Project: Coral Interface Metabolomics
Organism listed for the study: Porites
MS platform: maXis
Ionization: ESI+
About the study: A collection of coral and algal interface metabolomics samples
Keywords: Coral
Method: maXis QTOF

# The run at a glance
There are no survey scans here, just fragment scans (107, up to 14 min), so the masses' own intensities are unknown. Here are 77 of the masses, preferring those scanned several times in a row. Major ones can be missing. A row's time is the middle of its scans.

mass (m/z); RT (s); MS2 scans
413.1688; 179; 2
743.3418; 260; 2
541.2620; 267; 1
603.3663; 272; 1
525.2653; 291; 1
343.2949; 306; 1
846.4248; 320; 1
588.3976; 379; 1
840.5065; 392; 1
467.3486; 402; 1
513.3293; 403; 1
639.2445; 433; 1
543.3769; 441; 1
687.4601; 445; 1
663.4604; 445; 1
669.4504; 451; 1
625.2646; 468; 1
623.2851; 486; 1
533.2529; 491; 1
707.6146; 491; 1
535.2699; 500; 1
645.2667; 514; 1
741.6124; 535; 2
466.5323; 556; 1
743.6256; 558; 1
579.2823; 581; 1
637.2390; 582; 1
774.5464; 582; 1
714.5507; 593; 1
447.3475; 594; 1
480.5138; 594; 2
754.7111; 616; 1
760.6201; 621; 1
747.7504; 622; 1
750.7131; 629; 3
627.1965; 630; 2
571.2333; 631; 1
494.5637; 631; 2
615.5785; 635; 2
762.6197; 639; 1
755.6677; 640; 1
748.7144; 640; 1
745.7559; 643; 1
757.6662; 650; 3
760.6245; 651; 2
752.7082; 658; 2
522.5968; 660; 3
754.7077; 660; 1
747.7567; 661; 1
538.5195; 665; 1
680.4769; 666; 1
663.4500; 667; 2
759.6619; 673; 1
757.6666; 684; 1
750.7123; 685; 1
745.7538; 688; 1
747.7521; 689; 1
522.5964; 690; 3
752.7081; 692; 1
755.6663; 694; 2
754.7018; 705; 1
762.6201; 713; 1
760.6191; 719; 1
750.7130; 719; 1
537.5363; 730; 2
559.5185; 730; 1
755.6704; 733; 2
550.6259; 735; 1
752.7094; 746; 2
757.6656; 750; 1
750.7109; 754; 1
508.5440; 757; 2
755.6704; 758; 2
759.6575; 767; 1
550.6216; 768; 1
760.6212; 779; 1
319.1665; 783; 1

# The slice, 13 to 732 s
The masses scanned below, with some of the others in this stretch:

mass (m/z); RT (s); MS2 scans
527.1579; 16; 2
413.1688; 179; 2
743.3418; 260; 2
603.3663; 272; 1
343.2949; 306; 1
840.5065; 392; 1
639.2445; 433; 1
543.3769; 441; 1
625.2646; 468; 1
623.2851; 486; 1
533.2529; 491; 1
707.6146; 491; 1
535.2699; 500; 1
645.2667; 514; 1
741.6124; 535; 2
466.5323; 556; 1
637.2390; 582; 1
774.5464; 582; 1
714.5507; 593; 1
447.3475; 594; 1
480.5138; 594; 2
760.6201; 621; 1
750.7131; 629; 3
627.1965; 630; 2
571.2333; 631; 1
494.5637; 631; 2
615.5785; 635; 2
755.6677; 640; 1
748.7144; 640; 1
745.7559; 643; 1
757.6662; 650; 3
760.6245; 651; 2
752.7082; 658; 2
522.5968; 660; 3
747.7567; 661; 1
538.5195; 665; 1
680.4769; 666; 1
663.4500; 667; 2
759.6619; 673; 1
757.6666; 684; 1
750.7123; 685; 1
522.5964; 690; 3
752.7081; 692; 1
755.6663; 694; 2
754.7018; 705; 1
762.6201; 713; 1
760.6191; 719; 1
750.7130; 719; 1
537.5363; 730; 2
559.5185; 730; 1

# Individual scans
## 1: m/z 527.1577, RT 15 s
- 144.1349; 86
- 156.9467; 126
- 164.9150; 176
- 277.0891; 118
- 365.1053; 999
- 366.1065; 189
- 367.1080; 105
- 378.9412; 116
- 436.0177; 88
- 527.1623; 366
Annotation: Ion C18H32NaO16+, likely [M+Na]+ of C18H32O16; structure open. Confidence 0.90. Likely class: Organooxygen compounds.
Peaks: 527.1623 C18H32NaO16+ precursor; 365.1053 C12H22NaO11+; 277.0891 C9H18NaO8+

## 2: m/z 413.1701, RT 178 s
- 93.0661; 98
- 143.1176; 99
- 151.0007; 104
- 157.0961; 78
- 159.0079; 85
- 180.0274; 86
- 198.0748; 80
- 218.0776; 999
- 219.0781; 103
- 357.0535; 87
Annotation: Tentative formulas, best first: C14H29N4O8S+, score 0.10.

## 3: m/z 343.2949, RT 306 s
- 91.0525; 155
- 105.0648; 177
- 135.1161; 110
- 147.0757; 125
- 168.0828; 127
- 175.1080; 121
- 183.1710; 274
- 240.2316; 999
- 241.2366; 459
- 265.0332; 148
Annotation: Composition C19H39N2O3+; not identified further. Some main peaks are unassigned, so the spectrum may be mixed.

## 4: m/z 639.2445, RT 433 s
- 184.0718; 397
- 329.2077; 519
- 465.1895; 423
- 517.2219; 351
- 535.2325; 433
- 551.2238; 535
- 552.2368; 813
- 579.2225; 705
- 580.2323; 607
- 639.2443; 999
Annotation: Precursor loses C2H4O2 to 579.2225. Tentative formulas, best first: C35H35N4O8+, score 0.19; C29H37F2N4O10+, score 0.10.

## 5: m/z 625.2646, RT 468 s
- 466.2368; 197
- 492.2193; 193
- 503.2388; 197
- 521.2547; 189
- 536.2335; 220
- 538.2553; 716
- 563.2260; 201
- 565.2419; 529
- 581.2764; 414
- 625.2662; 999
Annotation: Best ion formula, uncertain: C35H37N4O7+. Confidence 0.80.
Peaks: 625.2662 C35H37N4O7+ precursor; 581.2764 C34H37N4O5+; 565.2419 C33H33N4O5+; 563.2260 C33H31N4O5+; 503.2388 C29H33N3O5+•; 492.2193 C32H30NO4+; 466.2368 C31H32NO3+

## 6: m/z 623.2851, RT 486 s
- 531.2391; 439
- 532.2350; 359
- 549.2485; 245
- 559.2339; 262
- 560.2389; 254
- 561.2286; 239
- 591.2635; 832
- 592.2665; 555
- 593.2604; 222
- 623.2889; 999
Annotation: Best ion formula, uncertain: C36H39N4O6+. This scan alone may not settle the call.

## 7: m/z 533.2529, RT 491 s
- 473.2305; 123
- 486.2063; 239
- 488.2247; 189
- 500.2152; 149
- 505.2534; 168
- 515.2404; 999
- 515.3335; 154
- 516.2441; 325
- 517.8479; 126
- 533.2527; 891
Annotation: Precursor loses C2H4O2 to 473.2305.

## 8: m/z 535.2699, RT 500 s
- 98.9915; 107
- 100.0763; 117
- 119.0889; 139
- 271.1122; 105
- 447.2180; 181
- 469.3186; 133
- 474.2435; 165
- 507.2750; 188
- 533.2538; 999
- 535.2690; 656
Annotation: Precursor loses CO to 507.2750. Low-mass fragments fit 100.0763 C5H10NO+.

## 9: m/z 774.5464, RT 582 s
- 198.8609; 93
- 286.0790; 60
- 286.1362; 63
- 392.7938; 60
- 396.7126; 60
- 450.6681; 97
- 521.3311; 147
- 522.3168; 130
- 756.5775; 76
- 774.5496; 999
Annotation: Best ion formula, uncertain: C43H77NNaO9+. This ion alone may not settle the call.

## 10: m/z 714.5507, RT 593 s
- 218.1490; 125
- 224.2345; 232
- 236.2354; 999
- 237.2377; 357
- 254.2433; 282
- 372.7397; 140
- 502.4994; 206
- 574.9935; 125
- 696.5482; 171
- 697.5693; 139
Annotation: Composition C40H76NO9+; not identified further. Some main peaks are unassigned, so the spectrum may be mixed.

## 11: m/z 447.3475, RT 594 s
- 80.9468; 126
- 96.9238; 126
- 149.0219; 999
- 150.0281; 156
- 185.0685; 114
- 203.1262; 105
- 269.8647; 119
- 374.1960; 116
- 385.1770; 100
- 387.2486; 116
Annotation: Best ion formula, uncertain: C28H47O4+. This scan alone may not settle the call.

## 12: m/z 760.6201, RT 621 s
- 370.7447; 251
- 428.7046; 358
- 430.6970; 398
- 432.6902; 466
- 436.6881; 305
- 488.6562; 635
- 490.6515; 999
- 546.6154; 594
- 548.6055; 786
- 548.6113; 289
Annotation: Best ion formula, uncertain: C43H87NO7P+. Some main peaks are unassigned, so the spectrum may be mixed.

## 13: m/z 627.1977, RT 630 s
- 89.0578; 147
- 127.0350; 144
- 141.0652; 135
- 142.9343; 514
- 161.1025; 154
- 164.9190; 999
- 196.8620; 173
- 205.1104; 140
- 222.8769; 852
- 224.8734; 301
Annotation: Low-mass fragments fit 141.0652 C6H9N2O2+.

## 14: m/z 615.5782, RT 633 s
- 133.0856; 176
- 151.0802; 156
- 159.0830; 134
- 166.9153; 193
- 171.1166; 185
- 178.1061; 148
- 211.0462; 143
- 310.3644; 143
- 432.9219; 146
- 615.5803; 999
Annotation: Best ion formula, uncertain: C38H76N2NaO2+. This ion alone may not settle the call. Some main peaks are unassigned, so the spectrum may be mixed.

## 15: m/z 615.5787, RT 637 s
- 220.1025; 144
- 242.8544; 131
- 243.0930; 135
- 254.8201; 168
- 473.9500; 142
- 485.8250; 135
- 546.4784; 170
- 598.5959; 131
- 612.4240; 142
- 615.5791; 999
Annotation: Best ion formula, uncertain: C38H76N2NaO2+. This ion alone may not settle the call. Some main peaks are unassigned, so the spectrum may be mixed.

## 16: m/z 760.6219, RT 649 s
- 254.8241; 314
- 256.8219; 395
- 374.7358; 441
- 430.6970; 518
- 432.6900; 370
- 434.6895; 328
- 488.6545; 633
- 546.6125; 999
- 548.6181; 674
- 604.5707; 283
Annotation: Best ion formula, uncertain: C43H87NO7P+. Some main peaks are unassigned, so the spectrum may be mixed.

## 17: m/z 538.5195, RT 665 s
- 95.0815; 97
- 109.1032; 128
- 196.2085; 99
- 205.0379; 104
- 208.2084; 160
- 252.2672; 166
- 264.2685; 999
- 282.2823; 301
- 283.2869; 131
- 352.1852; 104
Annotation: Ion C34H68NO3+, likely [M+H]+ of C34H67NO3; structure open. Confidence 0.90. Likely class: Sphingolipids.
Peaks: 264.2685 C18H34N+

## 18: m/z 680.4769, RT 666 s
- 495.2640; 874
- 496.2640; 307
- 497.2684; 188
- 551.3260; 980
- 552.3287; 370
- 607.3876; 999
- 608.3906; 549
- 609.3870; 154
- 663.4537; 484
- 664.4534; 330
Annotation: Best ion formula, uncertain: C42H67NO4P+.

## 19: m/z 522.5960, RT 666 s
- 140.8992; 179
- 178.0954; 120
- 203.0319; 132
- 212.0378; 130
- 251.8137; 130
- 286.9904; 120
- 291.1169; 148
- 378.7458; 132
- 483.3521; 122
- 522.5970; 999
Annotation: Best ion formula, uncertain: C36H76N+. Some main peaks are unassigned, so the spectrum may be mixed.

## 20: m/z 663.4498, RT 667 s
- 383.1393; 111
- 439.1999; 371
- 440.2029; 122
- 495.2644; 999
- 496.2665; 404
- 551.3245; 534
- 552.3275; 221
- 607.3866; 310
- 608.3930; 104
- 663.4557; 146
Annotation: Composition C42H64O4P+; not identified further. This scan alone may not settle the call.

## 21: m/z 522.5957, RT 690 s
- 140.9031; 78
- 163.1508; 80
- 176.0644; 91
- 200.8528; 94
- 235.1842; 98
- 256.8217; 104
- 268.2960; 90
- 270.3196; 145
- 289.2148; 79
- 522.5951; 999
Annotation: Best ion formula, uncertain: C36H76N+.

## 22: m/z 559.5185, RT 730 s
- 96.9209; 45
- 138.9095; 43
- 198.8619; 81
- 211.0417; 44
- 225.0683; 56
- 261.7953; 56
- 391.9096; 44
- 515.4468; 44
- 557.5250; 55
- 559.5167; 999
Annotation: Best ion formula, uncertain: C34H68N2NaO2+. This ion alone may not settle the call.

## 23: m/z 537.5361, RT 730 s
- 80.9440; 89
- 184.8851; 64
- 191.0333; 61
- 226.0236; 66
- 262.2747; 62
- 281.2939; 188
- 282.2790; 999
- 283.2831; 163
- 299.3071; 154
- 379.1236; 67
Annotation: Ion C34H69N2O2+, likely [M+H]+ of C34H68N2O2; structure open. Confidence 0.74. Likely class: Fatty Acyls.
Ranked candidates for C34H68N2O2 [M+H]+: N-[2-(hexadecanoylamino)ethyl]hexadecanamide, CCCCCCCCCCCCCCCC(=O)NCCNC(=O)CCCCCCCCCCCCCCC (0.38); 2-hexyl-N-[2-(2-hexyldecanoylamino)ethyl]decanamide, CCCCCCCCC(CCCCCC)C(=O)NCCNC(=O)C(CCCCCC)CCCCCCCC (0.05); something else (0.57)
Peaks: 299.3071 C18H39N2O+; 282.2790 C18H36NO+; 281.2939 C18H37N2+

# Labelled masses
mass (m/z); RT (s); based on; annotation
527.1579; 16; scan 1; probably C18H32O16 [M+Na]+
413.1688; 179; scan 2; unlabelled
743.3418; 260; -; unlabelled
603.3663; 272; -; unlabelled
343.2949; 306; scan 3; probably C19H39N2O3+ (the spectrum may be mixed)
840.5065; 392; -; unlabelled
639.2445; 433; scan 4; unlabelled
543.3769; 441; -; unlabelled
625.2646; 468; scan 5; tentatively C35H37N4O7+
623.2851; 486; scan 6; tentatively C36H39N4O6+
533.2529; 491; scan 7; unlabelled
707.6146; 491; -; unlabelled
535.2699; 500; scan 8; unlabelled
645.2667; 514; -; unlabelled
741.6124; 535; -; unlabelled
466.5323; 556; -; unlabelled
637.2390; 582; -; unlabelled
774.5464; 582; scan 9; tentatively C43H77NNaO9+
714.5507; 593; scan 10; probably C40H76NO9+ (the spectrum may be mixed)
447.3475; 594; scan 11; tentatively C28H47O4+
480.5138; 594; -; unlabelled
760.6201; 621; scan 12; tentatively C43H87NO7P+ (the spectrum may be mixed)
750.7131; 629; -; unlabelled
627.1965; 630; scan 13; unlabelled
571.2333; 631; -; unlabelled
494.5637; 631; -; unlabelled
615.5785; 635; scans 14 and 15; tentatively C38H76N2NaO2+ (the spectrum may be mixed)
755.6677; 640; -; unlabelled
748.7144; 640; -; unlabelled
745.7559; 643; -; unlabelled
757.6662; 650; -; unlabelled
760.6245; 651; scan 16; tentatively C43H87NO7P+ (the spectrum may be mixed)
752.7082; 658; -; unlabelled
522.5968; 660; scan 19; tentatively C36H76N+ (the spectrum may be mixed)
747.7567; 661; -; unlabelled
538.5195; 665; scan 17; probably C34H67NO3 [M+H]+
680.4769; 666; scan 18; tentatively C42H67NO4P+
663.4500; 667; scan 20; probably C42H64O4P+
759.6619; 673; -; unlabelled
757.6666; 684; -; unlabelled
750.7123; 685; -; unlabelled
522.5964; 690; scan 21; tentatively C36H76N+
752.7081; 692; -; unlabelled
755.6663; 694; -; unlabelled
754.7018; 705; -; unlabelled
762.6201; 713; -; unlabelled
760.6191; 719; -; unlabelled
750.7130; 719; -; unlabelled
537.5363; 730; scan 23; probably C34H68N2O2 [M+H]+
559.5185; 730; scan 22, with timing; probably [M+Na]+ of the molecule that gives 537.5363 (C34H68N2O2)

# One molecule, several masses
- At 730 s, 2 masses probably come from one molecule, C34H68N2O2: 537.5363 [M+H]+ and 559.5185 [M+Na]+.